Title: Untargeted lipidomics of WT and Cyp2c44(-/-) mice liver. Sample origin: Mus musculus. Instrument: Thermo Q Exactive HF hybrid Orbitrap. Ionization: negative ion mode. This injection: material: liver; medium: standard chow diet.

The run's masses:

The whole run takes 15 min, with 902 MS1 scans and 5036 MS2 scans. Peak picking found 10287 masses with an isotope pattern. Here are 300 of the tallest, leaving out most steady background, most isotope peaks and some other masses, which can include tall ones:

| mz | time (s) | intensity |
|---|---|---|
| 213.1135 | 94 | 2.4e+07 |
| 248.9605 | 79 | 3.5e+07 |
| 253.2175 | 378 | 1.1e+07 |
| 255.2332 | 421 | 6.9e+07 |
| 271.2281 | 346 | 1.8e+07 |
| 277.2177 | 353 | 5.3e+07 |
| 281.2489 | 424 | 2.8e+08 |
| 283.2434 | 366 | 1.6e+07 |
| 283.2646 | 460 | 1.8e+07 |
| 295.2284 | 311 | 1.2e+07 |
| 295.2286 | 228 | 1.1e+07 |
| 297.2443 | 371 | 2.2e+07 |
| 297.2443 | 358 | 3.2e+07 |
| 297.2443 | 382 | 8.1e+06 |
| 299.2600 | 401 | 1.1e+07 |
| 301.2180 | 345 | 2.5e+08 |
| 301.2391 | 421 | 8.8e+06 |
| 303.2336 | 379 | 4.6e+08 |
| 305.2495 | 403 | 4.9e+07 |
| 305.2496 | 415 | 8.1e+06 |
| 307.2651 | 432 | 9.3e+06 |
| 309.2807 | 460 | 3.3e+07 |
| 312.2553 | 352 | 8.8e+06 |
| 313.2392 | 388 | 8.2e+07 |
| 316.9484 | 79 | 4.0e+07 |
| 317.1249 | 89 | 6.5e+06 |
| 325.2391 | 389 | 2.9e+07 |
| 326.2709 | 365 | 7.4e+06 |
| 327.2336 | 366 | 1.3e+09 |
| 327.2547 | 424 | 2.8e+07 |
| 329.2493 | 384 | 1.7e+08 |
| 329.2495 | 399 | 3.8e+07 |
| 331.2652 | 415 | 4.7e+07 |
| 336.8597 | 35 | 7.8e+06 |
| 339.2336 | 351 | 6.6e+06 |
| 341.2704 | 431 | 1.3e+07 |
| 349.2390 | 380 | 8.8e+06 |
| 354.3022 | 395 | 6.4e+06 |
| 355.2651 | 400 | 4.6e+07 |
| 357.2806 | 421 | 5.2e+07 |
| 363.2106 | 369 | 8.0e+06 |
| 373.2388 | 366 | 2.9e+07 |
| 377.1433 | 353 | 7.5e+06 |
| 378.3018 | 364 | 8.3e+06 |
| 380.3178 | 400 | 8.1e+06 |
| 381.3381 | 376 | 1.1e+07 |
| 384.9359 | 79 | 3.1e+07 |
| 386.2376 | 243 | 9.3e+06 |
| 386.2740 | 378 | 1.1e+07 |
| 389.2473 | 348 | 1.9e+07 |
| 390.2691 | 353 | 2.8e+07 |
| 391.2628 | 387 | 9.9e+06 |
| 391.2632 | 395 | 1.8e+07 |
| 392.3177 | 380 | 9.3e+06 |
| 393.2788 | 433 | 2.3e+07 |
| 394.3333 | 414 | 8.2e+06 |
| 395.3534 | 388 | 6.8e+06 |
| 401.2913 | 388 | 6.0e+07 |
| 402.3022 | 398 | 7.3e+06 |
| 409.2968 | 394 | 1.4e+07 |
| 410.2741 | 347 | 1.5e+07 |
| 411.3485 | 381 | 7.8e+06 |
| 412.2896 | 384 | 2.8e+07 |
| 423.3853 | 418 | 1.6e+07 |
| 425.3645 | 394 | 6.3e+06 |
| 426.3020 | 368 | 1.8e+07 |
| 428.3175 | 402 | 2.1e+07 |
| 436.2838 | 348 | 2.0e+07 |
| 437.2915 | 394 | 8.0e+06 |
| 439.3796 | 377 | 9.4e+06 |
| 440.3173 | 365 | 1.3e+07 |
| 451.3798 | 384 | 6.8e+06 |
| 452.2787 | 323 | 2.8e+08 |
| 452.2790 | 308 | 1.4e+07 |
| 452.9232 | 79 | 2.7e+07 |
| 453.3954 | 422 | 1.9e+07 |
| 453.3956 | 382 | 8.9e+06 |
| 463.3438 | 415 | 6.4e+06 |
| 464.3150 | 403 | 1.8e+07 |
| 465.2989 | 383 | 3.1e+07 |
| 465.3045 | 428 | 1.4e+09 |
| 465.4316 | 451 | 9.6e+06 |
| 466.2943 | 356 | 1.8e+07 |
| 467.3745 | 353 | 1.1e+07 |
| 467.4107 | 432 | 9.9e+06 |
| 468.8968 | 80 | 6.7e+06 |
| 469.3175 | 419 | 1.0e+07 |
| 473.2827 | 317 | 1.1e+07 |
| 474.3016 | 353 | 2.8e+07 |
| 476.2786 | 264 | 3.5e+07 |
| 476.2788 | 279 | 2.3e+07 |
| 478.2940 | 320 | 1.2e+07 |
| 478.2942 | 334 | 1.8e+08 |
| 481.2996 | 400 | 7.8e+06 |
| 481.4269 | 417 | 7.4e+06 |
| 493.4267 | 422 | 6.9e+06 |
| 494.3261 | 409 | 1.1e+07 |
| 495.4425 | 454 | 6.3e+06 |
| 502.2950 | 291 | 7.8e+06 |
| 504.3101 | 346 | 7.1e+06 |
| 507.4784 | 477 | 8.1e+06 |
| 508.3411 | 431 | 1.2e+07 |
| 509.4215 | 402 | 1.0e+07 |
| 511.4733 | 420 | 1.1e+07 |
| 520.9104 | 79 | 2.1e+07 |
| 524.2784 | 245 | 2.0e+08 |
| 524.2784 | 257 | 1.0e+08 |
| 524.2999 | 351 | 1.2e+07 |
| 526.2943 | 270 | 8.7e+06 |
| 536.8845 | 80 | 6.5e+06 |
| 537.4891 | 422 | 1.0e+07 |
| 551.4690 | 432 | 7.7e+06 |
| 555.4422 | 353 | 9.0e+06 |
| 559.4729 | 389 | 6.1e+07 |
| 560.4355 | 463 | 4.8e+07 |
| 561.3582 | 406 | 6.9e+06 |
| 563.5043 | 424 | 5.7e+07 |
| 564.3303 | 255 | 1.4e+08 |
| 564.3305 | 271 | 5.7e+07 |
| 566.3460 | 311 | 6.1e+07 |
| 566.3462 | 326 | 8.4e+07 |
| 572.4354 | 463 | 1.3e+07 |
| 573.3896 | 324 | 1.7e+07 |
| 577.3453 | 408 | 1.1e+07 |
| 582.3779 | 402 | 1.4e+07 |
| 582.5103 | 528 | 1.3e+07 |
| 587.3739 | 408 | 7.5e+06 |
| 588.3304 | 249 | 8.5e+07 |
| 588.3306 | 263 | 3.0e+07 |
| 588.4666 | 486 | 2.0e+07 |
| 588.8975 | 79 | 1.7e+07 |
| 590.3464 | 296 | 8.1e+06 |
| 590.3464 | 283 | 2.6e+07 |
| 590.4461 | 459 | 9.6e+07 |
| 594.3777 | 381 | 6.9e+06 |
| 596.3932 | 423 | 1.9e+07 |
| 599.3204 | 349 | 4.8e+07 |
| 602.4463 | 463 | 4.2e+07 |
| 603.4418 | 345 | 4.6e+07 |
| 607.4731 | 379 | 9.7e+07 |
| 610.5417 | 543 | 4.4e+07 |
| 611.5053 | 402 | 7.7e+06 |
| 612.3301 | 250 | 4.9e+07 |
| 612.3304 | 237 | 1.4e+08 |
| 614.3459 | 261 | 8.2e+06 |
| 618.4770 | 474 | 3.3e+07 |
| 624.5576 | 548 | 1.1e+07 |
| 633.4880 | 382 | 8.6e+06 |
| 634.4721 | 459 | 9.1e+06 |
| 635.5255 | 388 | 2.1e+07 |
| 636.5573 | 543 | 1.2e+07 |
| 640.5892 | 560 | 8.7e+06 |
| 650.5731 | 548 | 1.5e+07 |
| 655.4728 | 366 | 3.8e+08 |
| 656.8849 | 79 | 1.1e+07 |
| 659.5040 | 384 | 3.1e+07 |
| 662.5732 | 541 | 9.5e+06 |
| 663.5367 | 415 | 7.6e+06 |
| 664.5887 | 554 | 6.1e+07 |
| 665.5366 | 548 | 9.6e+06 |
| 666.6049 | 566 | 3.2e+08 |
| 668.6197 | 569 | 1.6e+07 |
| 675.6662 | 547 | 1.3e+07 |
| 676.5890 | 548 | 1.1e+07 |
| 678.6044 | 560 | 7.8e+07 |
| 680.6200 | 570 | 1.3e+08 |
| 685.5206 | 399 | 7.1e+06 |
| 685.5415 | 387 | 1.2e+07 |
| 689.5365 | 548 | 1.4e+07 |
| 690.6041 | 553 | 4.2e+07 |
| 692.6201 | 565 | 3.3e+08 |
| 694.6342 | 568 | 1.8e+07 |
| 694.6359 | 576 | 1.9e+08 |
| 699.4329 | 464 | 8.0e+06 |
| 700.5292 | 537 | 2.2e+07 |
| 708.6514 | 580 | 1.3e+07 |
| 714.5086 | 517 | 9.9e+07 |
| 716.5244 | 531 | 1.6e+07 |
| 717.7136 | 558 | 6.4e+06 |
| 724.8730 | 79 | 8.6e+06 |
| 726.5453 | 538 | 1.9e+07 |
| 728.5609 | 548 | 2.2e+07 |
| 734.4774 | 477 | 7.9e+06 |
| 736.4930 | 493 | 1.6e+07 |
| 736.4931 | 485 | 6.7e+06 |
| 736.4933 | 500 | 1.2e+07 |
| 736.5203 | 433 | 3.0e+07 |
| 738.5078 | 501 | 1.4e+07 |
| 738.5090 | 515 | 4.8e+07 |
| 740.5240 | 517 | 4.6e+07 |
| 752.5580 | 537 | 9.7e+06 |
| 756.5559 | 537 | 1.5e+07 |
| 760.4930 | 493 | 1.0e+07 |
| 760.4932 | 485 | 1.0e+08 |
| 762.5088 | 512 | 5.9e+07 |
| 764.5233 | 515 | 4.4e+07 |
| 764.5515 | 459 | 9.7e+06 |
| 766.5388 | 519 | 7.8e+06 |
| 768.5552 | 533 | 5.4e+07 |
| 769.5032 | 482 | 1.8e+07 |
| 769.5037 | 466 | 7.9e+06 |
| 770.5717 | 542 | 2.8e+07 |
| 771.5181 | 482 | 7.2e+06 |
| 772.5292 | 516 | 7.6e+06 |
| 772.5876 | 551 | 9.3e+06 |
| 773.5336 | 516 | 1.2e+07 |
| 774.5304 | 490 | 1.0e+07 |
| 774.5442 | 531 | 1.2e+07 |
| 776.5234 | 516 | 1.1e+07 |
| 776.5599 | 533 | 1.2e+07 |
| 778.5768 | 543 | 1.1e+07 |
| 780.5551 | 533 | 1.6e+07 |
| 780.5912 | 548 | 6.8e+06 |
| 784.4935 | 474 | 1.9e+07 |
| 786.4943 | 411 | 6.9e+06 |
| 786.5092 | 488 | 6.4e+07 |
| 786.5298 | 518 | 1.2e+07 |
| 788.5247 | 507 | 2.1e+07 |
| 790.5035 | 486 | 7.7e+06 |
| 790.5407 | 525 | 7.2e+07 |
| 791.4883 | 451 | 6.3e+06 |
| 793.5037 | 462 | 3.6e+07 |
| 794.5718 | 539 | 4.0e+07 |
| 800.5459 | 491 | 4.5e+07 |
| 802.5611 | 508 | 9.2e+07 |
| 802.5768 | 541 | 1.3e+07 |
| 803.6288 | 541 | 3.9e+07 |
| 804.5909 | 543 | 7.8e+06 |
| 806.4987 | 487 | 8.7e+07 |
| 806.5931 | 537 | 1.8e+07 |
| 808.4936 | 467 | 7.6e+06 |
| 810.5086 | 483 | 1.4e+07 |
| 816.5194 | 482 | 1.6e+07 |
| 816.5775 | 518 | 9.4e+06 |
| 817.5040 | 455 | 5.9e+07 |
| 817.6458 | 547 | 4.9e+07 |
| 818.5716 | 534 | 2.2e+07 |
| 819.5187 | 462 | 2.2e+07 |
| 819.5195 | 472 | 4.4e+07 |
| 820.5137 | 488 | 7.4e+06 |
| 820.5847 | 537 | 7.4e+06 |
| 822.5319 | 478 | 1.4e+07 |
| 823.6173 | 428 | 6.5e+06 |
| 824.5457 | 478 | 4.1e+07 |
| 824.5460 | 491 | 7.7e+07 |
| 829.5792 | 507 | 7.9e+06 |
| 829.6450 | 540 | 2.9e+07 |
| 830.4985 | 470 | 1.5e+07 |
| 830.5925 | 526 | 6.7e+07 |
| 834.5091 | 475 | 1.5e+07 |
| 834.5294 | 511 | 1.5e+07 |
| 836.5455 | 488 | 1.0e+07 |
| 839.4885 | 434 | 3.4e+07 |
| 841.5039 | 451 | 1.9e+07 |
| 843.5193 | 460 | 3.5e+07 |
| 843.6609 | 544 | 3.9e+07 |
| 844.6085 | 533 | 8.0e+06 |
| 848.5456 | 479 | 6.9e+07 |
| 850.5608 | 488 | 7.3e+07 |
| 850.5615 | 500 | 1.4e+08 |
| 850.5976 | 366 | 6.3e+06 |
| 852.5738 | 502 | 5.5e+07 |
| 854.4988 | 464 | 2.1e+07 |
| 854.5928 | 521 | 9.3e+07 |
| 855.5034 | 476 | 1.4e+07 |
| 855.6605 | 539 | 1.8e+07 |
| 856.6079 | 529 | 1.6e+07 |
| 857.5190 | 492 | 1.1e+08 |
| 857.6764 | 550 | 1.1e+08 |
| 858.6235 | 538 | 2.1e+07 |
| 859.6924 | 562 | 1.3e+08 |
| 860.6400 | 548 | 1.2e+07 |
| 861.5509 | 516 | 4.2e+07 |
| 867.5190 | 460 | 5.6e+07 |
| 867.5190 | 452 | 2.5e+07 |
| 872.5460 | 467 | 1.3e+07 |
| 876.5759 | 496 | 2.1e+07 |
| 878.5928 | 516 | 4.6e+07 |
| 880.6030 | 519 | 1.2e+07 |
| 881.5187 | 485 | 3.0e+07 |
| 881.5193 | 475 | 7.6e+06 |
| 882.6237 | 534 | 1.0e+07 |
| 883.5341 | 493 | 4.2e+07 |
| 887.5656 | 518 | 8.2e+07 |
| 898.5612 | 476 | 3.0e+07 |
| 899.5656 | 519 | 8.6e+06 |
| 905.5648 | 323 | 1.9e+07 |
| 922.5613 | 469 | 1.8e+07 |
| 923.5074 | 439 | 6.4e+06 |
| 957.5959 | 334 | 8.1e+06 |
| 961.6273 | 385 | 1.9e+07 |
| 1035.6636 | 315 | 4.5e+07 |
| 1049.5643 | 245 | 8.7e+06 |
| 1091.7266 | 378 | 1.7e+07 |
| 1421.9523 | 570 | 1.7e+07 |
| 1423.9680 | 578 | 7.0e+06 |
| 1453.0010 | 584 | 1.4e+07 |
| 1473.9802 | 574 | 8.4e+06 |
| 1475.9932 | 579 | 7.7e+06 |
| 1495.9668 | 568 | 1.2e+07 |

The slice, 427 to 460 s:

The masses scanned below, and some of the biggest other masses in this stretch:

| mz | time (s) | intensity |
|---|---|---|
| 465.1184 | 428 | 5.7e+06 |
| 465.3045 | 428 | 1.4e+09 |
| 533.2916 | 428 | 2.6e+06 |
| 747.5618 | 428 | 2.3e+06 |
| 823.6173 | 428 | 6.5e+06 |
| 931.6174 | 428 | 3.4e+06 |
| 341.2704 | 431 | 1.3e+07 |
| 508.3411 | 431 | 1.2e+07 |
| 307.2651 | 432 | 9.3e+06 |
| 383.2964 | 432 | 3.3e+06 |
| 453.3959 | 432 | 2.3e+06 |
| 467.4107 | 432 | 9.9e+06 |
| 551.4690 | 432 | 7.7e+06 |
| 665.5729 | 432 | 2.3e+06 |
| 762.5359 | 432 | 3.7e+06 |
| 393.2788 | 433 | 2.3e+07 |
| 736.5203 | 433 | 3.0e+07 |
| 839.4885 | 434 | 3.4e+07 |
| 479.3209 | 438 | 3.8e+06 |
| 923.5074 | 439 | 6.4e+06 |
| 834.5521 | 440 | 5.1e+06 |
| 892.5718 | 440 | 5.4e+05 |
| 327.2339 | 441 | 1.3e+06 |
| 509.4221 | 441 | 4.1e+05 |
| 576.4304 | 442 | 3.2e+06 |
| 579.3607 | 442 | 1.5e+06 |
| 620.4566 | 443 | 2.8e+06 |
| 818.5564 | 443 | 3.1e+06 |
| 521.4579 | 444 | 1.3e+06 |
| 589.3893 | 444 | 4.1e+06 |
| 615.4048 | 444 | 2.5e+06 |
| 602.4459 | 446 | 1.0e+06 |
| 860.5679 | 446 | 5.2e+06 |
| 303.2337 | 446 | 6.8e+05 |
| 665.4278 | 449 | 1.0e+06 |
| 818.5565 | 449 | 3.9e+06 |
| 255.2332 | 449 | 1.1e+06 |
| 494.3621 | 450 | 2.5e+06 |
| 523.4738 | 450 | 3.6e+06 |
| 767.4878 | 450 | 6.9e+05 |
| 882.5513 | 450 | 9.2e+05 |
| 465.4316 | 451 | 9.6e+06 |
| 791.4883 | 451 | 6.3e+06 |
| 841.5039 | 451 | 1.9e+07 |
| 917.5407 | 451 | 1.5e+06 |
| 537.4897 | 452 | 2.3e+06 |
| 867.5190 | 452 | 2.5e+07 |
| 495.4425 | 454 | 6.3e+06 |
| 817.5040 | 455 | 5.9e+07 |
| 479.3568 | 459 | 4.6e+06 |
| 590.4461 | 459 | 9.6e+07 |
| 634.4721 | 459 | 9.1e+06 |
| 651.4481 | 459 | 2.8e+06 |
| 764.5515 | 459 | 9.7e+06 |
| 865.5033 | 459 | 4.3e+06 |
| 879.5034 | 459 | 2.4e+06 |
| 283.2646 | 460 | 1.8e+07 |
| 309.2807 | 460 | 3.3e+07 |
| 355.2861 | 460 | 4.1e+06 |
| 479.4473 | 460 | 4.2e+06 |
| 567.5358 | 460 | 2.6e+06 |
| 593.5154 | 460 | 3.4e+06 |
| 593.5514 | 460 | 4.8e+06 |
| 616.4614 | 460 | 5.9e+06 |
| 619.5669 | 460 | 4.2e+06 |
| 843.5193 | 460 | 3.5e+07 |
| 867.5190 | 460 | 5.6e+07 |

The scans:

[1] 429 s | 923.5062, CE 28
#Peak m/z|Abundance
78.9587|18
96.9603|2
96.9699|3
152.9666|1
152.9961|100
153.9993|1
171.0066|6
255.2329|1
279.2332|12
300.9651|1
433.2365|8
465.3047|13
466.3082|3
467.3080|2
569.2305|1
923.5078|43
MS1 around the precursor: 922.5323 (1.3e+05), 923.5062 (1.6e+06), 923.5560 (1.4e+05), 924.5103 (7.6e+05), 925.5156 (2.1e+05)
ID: DLCL 36:4, CCCCCC=CC=CCCCCCCCCC(=O)OCC(O)COP(=O)(O)OCC(O)COP(=O)(O)OCC(O)COC(=O)CCCCCCCCC=CC=CCCCCC or a close isomer (C45H82O15P2, [M-H]-). Likely class: Glycerophospholipids.
Annotated peaks: m/z 78.9587 O3P-; m/z 152.9961 C3H6O5P-; m/z 171.0066 C3H8O6P-; m/z 279.2332 C18H31O2-; m/z 433.2365 C21H38O7P-; m/z 923.5078 C45H81O15P2- precursor
Candidates for C45H82O15P2 [M-H]-, with the chance of each: DLCL 36:4, CCCCCC=CC=CCCCCCCCCC(=O)OCC(O)COP(=O)(O)OCC(O)COP(=O)(O)OCC(O)COC(=O)CCCCCCCCC=CC=CCCCCC 0.41; other 0.59

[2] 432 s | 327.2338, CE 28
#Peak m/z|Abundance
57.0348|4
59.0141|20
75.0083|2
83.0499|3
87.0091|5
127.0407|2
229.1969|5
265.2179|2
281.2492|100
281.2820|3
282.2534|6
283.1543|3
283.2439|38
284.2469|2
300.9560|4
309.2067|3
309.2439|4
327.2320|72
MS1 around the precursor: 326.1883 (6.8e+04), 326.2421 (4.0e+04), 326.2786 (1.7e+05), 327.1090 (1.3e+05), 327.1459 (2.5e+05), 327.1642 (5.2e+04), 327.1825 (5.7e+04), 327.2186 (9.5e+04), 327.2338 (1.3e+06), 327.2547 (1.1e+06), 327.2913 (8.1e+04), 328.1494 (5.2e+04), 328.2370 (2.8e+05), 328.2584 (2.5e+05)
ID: Composition C22H31O2-; not identified further. May be an in-source fragment. The spectrum may be mixed.

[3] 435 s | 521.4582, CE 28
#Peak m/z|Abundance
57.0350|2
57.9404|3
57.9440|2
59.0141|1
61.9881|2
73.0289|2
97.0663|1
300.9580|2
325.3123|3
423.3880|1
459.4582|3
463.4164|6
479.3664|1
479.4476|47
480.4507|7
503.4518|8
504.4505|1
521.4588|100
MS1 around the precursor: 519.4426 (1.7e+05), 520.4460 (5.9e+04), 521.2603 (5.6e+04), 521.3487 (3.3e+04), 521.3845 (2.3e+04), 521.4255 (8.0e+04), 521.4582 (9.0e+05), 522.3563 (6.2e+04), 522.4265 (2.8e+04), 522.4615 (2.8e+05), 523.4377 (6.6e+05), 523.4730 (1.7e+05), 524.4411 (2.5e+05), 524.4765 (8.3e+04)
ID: Composition C33H61O4-; not identified further.
Annotated peaks: m/z 325.3123 C21H41O2-; m/z 459.4582 C32H59O-; m/z 463.4164 C30H55O3-; m/z 479.4476 C31H59O3-; m/z 521.4588 C33H61O4- precursor

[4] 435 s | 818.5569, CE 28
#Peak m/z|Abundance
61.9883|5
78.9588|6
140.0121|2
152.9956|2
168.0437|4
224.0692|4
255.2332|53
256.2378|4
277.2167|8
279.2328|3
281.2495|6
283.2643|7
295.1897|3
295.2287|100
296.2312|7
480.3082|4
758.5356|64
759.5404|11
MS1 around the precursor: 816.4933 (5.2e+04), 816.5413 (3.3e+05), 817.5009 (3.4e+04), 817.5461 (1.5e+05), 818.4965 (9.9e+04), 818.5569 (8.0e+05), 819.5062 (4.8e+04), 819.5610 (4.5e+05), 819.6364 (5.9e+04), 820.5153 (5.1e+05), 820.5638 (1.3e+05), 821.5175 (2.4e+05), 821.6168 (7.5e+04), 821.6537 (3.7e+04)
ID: A weak lead: PC 34:2;O, C42H80NO9P, [M+HCOO]-.
Annotated peaks: m/z 78.9588 O3P-; m/z 255.2332 C16H31O2-; m/z 277.2167 C18H29O2-; m/z 281.2495 C18H33O2-; m/z 283.2643 C18H35O2-; m/z 295.2287 C18H31O3-; m/z 758.5356 C41H77NO9P-

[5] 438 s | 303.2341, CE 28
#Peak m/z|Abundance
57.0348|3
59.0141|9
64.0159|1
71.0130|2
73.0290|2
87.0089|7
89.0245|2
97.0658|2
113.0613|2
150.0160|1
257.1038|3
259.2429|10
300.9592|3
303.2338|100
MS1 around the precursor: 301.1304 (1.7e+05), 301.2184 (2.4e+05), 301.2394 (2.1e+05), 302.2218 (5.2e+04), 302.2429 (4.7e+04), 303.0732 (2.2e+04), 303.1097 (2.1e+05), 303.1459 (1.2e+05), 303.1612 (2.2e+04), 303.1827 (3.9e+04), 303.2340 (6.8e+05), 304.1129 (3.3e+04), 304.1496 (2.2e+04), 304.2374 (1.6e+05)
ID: Composition C20H31O2-; not identified further. May be an in-source fragment.
Annotated peaks: m/z 57.0348 C3H5O-; m/z 59.0141 C2H3O2-; m/z 71.0130 C3H3O2-; m/z 73.0290 C3H5O2-; m/z 97.0658 C6H9O-; m/z 113.0613 C6H9O2-; m/z 259.2429 C19H31-; m/z 303.2338 C20H31O2- precursor

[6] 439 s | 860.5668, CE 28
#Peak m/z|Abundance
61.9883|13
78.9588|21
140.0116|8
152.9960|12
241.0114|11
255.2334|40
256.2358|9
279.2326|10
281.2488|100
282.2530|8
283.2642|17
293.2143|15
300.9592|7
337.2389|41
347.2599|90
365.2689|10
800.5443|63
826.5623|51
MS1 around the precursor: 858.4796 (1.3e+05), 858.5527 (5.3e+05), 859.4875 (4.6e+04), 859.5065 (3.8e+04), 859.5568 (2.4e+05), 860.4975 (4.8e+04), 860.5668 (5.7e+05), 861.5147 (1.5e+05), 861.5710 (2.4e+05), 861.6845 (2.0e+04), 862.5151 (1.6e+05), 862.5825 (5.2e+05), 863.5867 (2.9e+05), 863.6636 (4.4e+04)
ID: Best ion formula, uncertain: C45H83NO12P-. This ion alone may not settle the call.
Annotated peaks: m/z 78.9588 O3P-; m/z 140.0116 C2H7NO4P-; m/z 152.9960 C3H6O5P-; m/z 241.0114 C6H10O8P-; m/z 255.2334 C16H31O2-; m/z 279.2326 C18H31O2-; m/z 281.2488 C18H33O2-; m/z 283.2642 C18H35O2-; m/z 293.2143 C21H27N-•; m/z 337.2389 C20H33O4-; m/z 347.2599 C22H35O3-; m/z 365.2689 C22H37O4-; m/z 800.5443 C43H79NO10P-

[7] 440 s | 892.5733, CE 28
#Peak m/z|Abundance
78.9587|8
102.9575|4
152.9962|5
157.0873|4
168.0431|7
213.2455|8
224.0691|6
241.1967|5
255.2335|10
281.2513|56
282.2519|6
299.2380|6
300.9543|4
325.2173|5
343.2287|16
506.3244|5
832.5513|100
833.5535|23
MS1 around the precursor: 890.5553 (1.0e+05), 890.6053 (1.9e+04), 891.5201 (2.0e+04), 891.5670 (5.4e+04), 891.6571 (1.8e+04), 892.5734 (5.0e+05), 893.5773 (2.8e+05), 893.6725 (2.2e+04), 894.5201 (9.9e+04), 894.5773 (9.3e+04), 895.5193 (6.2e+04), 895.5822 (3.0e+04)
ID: Lipid PC 40:7;O (C48H82NO9P, [M+HCOO]-); chains and positions are not fixed.
Annotated peaks: m/z 78.9587 O3P-; m/z 152.9962 C3H6O5P-; m/z 157.0873 C8H13O3-; m/z 168.0431 C4H11NO4P-; m/z 224.0691 C7H15NO5P-; m/z 241.1967 C18H25-; m/z 255.2335 C16H31O2-; m/z 299.2380 C21H31O-; m/z 325.2173 C22H29O2-; m/z 343.2287 C22H31O3-; m/z 506.3244 C25H49NO7P-; m/z 832.5513 C47H79NO9P-

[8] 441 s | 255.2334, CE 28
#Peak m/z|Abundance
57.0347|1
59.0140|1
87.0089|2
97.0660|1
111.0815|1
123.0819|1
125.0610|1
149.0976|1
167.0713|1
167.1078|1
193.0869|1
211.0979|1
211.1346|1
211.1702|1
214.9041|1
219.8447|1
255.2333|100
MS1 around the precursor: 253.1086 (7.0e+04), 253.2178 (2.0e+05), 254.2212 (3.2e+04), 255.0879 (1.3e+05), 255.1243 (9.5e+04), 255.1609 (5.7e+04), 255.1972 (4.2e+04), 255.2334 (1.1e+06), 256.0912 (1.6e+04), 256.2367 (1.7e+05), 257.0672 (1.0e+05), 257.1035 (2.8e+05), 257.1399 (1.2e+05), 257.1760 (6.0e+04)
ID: Ion C16H31O2-, likely [M-H]- of C16H32O2; structure open.

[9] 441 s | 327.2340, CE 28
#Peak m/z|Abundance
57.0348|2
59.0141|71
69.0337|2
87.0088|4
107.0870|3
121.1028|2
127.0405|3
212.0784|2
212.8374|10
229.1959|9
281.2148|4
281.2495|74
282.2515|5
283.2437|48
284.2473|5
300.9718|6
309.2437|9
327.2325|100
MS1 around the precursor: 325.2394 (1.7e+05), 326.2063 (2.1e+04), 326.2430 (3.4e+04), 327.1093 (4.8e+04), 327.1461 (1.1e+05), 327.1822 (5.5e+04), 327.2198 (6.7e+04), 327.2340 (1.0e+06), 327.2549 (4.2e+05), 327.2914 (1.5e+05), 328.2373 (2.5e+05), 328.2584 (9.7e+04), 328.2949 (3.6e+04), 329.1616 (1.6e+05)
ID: Composition C22H31O2-; not identified further. Likely class: Fatty Acyls. May be an in-source fragment.
Annotated peaks: m/z 59.0141 C2H3O2-; m/z 229.1959 C17H25-; m/z 283.2437 C21H31-; m/z 327.2325 C22H31O2- precursor

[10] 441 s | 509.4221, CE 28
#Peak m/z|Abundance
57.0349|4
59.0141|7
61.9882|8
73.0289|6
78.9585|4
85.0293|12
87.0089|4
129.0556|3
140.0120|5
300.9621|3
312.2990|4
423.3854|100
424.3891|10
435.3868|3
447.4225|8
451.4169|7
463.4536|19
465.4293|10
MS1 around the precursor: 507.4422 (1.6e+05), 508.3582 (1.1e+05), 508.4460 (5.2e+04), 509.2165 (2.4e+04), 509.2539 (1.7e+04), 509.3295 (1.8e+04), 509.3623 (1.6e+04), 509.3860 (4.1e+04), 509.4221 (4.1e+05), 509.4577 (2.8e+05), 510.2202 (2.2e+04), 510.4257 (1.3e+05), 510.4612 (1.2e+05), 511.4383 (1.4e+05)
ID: Best ion formula, uncertain: C31H57O5-.
Annotated peaks: m/z 57.0349 C3H5O-; m/z 59.0141 C2H3O2-; m/z 73.0289 C3H5O2-; m/z 85.0293 C4H5O2-; m/z 87.0089 C3H3O3-; m/z 423.3854 C27H51O3-; m/z 447.4225 C30H55O2-; m/z 451.4169 C29H55O3-

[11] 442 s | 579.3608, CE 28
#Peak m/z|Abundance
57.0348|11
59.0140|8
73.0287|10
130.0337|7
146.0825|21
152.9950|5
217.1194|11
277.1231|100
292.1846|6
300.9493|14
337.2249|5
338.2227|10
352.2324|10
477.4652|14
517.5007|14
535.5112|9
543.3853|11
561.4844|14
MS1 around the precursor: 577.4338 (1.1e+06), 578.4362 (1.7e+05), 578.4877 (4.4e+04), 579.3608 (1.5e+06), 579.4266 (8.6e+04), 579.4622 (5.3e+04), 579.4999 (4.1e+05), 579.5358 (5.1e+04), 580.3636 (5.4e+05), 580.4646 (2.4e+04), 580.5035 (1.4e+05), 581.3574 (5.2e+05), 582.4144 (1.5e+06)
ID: Neutral losses: HCl to 543.3853. By mass alone: 146.0825 C6H12NO3-, 59.0140 C2H3O2-, 57.0348 C3H5O-. No confident formula. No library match.

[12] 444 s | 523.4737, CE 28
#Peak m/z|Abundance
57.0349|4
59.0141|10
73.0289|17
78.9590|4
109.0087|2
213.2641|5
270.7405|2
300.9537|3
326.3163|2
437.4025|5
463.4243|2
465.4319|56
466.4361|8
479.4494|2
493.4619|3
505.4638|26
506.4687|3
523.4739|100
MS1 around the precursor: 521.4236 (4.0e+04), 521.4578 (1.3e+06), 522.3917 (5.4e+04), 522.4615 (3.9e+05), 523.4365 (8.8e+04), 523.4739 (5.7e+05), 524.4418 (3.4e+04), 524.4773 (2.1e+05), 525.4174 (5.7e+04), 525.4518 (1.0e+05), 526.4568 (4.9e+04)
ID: Composition C33H63O4-; not identified further.
Annotated peaks: m/z 57.0349 C3H5O-; m/z 59.0141 C2H3O2-; m/z 73.0289 C3H5O2-; m/z 437.4025 C28H53O3-; m/z 465.4319 C30H57O3-; m/z 479.4494 C31H59O3-; m/z 493.4619 C32H61O3-; m/z 505.4638 C33H61O3-; m/z 523.4739 C33H63O4- precursor

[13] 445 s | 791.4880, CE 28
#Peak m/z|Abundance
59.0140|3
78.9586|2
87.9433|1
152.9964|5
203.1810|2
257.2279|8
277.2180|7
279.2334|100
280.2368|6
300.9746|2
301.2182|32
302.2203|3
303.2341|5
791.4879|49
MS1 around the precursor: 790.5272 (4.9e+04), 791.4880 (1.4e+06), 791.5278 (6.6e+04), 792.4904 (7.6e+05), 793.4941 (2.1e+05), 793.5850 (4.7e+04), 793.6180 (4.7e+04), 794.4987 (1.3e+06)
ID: Level 3: PG 18:2_20:5 | C44H73O10P | [M-H]-.
Annotated peaks: m/z 152.9964 C3H6O5P-; m/z 257.2279 C19H29-; m/z 277.2180 C18H29O2-; m/z 279.2334 C18H31O2-; m/z 301.2182 C20H29O2-; m/z 303.2341 C20H31O2-; m/z 791.4879 C44H72O10P- precursor

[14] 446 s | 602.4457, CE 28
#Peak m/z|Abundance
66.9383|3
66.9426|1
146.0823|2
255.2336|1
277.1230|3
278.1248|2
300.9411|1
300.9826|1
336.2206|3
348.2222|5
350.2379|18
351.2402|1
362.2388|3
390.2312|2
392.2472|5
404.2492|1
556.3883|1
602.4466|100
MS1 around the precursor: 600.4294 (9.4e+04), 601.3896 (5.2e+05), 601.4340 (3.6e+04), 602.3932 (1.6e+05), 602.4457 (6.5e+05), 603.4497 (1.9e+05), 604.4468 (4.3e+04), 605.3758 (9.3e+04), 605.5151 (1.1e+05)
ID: Best ion formula, uncertain: C33H64NO6S-.
Annotated peaks: m/z 146.0823 C6H12NO3-; m/z 255.2336 C16H31O2-; m/z 336.2206 C16H34NO4S-; m/z 348.2222 C17H34NO4S-; m/z 350.2379 C17H36NO4S-; m/z 362.2388 C18H36NO4S-; m/z 390.2312 C19H36NO5S-; m/z 392.2472 C19H38NO5S-; m/z 404.2492 C20H38NO5S-; m/z 602.4466 C33H64NO6S- precursor
Candidates for C33H65NO6S [M-H]-, with the chance of each: CCCCCCC=CCCCCCCC(O)C(=O)N(CC(O)CCCCCCCCCCCCCC)CS(=O)(=O)O 0.08; CCCCCCCCC=CCCCCC(O)C(=O)NC(CS(=O)(=O)O)C(O)CCCCCCCCCCCCCC 0.03; other 0.89

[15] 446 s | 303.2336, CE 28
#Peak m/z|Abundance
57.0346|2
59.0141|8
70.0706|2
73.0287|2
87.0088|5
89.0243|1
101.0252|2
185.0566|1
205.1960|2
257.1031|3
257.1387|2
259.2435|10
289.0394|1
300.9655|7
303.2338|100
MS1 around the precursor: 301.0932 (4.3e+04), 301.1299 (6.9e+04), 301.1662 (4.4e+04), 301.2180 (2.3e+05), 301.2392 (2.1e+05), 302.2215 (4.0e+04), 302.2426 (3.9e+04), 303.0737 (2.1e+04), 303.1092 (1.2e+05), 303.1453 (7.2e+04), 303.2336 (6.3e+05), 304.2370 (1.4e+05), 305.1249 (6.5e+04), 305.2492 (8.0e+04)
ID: Best ion formula, uncertain: C20H31O2-. A better scan would help confirm this.
Annotated peaks: m/z 57.0346 C3H5O-; m/z 59.0141 C2H3O2-; m/z 73.0287 C3H5O2-; m/z 205.1960 C15H25-; m/z 259.2435 C19H31-; m/z 303.2338 C20H31O2- precursor

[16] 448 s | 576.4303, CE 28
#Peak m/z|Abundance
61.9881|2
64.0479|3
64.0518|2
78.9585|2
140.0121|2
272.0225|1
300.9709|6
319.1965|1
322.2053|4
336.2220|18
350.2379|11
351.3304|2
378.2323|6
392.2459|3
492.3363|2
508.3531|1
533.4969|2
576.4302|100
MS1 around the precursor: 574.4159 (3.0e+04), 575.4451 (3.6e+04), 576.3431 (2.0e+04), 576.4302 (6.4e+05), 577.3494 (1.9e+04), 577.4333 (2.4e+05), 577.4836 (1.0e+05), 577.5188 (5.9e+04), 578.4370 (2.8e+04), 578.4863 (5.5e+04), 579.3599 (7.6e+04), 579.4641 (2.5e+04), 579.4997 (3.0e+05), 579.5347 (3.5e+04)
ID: Best ion formula, uncertain: C31H62NO6S-.
Annotated peaks: m/z 140.0121 C6H4O4-•; m/z 319.1965 C16H31O4S-; m/z 322.2053 C15H32NO4S-; m/z 336.2220 C16H34NO4S-; m/z 350.2379 C17H36NO4S-; m/z 378.2323 C18H36NO5S-; m/z 492.3363 C25H50NO6S-; m/z 576.4302 C31H62NO6S- precursor

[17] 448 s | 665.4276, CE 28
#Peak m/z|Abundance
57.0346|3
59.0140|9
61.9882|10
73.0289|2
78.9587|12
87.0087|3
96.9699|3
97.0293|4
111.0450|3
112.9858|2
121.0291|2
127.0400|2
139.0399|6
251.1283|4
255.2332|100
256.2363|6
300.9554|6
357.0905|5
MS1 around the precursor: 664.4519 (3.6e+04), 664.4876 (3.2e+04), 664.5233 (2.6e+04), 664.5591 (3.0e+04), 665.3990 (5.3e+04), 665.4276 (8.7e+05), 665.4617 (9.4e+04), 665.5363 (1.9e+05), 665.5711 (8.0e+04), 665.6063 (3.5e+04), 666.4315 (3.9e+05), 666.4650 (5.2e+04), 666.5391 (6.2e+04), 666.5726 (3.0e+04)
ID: Best ion formula, uncertain: C37H61O10-.
Annotated peaks: m/z 59.0140 C2H3O2-; m/z 97.0293 C5H5O2-; m/z 139.0399 C7H7O3-; m/z 251.1283 C14H19O4-; m/z 255.2332 C16H31O2-

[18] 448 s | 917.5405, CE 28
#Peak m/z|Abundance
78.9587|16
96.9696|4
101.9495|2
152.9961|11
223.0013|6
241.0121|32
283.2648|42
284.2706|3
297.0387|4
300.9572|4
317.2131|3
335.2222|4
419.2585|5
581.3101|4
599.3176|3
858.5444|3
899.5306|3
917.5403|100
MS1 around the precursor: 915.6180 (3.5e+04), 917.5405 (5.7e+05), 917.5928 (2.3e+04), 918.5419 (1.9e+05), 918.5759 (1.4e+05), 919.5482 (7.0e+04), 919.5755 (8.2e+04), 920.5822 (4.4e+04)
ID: Ion C47H82O15P-, likely [M-H]- of C47H83O15P; structure open. Likely class: Glycerophospholipids.
Annotated peaks: m/z 78.9587 O3P-; m/z 96.9696 H2O4P-; m/z 152.9961 C3H6O5P-; m/z 223.0013 C6H8O7P-; m/z 241.0121 C6H10O8P-; m/z 283.2648 C18H35O2-; m/z 297.0387 C9H14O9P-; m/z 317.2131 C20H29O3-; m/z 335.2222 C20H31O4-; m/z 581.3101 C27H50O11P-; m/z 899.5306 C47H80O14P-; m/z 917.5403 C47H82O15P- precursor

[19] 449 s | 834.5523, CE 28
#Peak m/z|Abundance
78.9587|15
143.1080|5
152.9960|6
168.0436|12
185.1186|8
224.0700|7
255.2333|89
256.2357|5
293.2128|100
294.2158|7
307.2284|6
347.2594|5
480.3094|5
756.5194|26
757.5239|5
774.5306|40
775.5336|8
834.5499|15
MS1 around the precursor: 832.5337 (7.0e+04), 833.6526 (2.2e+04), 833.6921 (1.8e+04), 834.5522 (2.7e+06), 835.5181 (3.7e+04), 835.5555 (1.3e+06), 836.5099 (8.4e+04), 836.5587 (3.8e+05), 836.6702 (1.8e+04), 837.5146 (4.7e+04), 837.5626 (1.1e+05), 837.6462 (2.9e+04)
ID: Lipid PC 34:2;O2 (C42H80NO10P, [M+HCOO]-); chains and positions are not fixed.
Annotated peaks: m/z 78.9587 O3P-; m/z 143.1080 C8H15O2-; m/z 152.9960 C3H6O5P-; m/z 168.0436 C4H11NO4P-; m/z 185.1186 C10H17O3-; m/z 224.0700 C7H15NO5P-; m/z 255.2333 C16H31O2-; m/z 293.2128 C18H29O3-; m/z 307.2284 C19H31O3-; m/z 347.2594 C22H35O3-; m/z 480.3094 C23H47NO7P-; m/z 756.5194 C41H75NO9P-; m/z 774.5306 C41H77NO10P-; m/z 834.5499 C43H81NO12P- precursor

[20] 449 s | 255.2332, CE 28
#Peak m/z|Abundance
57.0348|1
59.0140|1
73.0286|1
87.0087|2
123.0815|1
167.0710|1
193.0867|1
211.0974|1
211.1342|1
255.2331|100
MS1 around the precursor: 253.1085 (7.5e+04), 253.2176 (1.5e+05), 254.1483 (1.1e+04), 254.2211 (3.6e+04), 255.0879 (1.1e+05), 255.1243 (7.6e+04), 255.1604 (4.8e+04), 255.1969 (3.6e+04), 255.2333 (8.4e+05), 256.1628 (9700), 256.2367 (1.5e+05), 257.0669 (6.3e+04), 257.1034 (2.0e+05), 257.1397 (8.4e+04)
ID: Composition C16H31O2-; not identified further. May be an in-source fragment.

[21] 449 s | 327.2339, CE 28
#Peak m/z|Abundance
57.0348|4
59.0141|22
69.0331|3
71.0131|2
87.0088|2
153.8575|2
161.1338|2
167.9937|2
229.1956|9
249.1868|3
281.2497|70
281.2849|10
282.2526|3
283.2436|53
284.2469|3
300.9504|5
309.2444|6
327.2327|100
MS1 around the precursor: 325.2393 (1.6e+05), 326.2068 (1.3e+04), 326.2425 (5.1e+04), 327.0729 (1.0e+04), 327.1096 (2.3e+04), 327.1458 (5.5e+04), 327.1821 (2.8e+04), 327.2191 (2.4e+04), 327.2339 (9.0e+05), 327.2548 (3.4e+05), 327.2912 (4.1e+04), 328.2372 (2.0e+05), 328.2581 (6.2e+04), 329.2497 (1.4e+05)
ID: Composition C22H31O2-; not identified further. Likely class: Fatty Acyls. May be an in-source fragment.
Annotated peaks: m/z 57.0348 C3H5O-; m/z 59.0141 C2H3O2-; m/z 229.1956 C17H25-; m/z 283.2436 C21H31-; m/z 327.2327 C22H31O2- precursor

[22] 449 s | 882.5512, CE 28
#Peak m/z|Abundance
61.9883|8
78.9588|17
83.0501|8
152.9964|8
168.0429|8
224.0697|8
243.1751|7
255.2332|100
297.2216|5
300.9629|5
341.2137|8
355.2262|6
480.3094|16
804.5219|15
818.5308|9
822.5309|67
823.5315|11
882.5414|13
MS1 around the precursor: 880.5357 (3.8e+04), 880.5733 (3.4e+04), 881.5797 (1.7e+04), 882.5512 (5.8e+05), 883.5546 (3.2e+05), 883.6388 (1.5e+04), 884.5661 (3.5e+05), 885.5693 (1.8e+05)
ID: Ion C47H81NO12P-, likely [M+HCOO]- of C46H80NO10P; structure open. Likely class: Glycerophospholipids.
Annotated peaks: m/z 78.9588 O3P-; m/z 83.0501 C5H7O-; m/z 152.9964 C3H6O5P-; m/z 168.0429 C4H11NO4P-; m/z 224.0697 C7H15NO5P-; m/z 243.1751 C17H23O-; m/z 255.2332 C16H31O2-; m/z 341.2137 C22H29O3-; m/z 355.2262 C16H36O6P-; m/z 480.3094 C23H47NO7P-; m/z 804.5219 C45H75NO9P-; m/z 822.5309 C45H77NO10P-; m/z 882.5414 C47H81NO12P- precursor

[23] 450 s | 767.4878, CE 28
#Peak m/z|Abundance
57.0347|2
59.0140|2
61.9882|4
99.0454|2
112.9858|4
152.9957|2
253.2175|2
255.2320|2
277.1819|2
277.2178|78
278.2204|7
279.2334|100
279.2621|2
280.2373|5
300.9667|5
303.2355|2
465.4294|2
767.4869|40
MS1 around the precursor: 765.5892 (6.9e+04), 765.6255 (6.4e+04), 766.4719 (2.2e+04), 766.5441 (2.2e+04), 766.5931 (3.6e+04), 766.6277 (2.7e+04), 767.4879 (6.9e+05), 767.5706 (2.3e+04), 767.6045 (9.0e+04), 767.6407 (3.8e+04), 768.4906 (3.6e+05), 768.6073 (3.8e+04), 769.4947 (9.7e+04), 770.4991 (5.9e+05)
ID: Level 3: PG 18:2_18:3 | C42H73O10P | [M-H]-.
Annotated peaks: m/z 277.2178 C18H29O2-; m/z 279.2334 C18H31O2-; m/z 767.4869 C42H72O10P- precursor

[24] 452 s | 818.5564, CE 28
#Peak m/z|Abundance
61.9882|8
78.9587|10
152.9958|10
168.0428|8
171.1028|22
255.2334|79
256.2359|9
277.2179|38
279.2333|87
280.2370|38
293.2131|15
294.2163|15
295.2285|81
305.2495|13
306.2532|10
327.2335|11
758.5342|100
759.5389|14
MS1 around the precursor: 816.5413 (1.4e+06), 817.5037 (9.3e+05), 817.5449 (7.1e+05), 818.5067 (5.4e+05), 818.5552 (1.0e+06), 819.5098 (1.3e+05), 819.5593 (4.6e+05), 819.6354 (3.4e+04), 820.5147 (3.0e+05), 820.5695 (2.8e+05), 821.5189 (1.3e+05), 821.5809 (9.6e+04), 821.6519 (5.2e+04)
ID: Ion C43H81NO11P-, likely [M+HCOO]- of C42H80NO9P; structure open. Likely class: Glycerophospholipids.
Annotated peaks: m/z 78.9587 O3P-; m/z 152.9958 C3H6O5P-; m/z 168.0428 C4H11NO4P-; m/z 171.1028 C9H15O3-; m/z 255.2334 C16H31O2-; m/z 277.2179 C18H29O2-; m/z 279.2333 C18H31O2-; m/z 293.2131 C18H29O3-; m/z 295.2285 C18H31O3-; m/z 305.2495 C20H33O2-; m/z 327.2335 C22H31O2-; m/z 758.5342 C41H77NO9P-

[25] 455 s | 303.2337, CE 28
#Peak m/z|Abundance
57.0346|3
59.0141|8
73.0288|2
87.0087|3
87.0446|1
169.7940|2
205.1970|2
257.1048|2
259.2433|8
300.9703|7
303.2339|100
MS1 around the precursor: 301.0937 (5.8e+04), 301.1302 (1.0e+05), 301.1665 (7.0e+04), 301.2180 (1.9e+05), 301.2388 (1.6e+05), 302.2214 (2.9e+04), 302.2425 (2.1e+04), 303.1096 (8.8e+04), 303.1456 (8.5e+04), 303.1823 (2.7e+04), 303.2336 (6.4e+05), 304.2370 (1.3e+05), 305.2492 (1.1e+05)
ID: A weak lead: FA 20:4, C20H32O2, [M-H]-. A better scan would help confirm this.
Annotated peaks: m/z 57.0346 C3H5O-; m/z 59.0141 C2H3O2-; m/z 73.0288 C3H5O2-; m/z 87.0446 C4H7O2-; m/z 205.1970 C15H25-; m/z 259.2433 C19H31-; m/z 303.2339 C20H31O2- precursor

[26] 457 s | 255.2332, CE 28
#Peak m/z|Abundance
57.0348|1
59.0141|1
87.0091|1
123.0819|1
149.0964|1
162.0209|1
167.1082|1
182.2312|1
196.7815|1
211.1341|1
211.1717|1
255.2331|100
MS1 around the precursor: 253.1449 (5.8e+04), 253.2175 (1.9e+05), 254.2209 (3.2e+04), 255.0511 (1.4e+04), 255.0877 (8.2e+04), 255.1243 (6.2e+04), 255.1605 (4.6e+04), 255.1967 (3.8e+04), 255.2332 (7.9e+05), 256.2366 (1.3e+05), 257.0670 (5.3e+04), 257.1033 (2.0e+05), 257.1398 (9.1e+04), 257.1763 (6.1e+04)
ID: Composition C16H31O2-; not identified further. May be an in-source fragment.

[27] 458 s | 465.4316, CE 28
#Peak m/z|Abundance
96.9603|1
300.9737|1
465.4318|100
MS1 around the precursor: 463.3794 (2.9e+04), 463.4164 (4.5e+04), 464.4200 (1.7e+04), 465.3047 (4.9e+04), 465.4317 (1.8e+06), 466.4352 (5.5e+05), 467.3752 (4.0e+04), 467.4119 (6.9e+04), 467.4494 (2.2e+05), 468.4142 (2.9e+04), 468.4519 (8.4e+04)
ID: Composition C30H57O3-; not identified further. May be an in-source fragment.

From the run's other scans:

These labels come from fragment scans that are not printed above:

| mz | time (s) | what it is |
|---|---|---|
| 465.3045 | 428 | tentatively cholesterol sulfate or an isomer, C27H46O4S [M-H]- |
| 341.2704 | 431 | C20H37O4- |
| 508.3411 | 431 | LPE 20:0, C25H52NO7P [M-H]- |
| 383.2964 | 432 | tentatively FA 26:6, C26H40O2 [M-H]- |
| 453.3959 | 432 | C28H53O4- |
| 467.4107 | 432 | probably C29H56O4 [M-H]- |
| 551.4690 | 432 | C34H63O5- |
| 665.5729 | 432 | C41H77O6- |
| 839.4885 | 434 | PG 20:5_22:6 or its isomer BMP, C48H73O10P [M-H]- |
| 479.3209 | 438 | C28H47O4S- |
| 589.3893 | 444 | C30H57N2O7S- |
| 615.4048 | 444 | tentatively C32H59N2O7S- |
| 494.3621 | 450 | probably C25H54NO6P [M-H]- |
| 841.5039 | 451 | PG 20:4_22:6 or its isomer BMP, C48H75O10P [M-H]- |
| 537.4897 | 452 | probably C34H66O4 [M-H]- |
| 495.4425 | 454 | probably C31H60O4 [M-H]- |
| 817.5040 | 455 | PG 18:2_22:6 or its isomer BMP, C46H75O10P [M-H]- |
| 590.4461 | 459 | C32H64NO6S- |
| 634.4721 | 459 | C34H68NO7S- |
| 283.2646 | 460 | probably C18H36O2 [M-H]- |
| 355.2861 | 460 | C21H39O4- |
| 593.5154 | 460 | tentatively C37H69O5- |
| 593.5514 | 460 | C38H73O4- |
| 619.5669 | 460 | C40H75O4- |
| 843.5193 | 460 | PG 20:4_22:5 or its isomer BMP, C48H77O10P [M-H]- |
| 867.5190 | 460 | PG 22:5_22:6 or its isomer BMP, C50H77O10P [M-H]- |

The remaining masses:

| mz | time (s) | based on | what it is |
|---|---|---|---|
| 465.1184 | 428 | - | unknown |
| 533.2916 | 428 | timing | probably [M-H+HCOONa]- of the molecule that gives 465.3045 (tentatively cholesterol sulfate or an isomer) |
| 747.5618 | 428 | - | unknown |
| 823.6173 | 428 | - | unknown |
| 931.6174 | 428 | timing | probably [2M-H]- of the molecule that gives 465.3045 (tentatively cholesterol sulfate or an isomer) |
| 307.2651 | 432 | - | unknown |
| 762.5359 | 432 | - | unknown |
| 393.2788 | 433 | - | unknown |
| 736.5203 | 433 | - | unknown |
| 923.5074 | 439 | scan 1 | DLCL 36:4 or an isomer, C45H82O15P2 [M-H]- |
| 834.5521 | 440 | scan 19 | PC 34:2;O2, C42H80NO10P [M+HCOO]- |
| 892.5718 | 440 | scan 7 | PC 40:7;O, C48H82NO9P [M+HCOO]- |
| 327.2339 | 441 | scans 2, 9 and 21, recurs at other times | probably C22H31O2- (the spectrum may be mixed) (perhaps background, or a peak's tail) |
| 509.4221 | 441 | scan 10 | tentatively C31H57O5- |
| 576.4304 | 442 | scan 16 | tentatively C31H62NO6S- |
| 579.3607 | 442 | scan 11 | unknown |
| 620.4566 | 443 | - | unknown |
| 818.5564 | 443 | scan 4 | tentatively PC 34:2;O, C42H80NO9P [M+HCOO]- |
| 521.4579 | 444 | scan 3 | C33H61O4- |
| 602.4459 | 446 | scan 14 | tentatively C33H64NO6S- |
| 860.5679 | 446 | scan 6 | tentatively C45H83NO12P- |
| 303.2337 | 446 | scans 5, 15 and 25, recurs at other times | tentatively FA 20:4, C20H32O2 [M-H]- (perhaps background, or a peak's tail) |
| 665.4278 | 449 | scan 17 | tentatively C37H61O10- |
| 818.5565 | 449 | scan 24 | probably C42H80NO9P [M+HCOO]- |
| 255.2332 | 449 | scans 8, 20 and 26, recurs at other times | probably C16H32O2 [M-H]- (perhaps background, or a peak's tail) |
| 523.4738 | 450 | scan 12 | C33H63O4- |
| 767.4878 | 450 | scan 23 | PG 18:2_18:3 or its isomer BMP, C42H73O10P [M-H]- |
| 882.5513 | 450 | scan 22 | probably C46H80NO10P [M+HCOO]- |
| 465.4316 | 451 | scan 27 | probably C30H57O3- |
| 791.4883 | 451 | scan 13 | PG 18:2_20:5 or its isomer BMP, C44H73O10P [M-H]- |
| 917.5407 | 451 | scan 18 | probably C47H83O15P [M-H]- |
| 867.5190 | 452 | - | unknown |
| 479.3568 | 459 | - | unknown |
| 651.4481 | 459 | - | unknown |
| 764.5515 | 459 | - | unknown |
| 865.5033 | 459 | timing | probably [M+Na-2H]- of the molecule that gives 843.5193 (PG 20:4_22:5 or its isomer BMP) |
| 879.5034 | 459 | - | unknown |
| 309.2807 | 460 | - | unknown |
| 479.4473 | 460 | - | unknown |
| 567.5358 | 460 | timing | probably [2M-H]- of the molecule that gives 283.2646 (C18H36O2) |
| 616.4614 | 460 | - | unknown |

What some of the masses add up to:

- At 428 s, 3 masses probably come from one molecule, tentatively cholesterol sulfate or an isomer (C27H46O4S): 465.3045 [M-H]-, 533.2916 [M-H+HCOONa]- and 931.6174 [2M-H]-.
- At 460 s, 2 masses probably come from one molecule, PG 20:4_22:5 or its isomer BMP (C48H77O10P): 843.5193 [M-H]- and 865.5033 [M+Na-2H]-.
- At 460 s, 2 masses probably come from one molecule, C18H36O2: 283.2646 [M-H]- and 567.5358 [2M-H]-.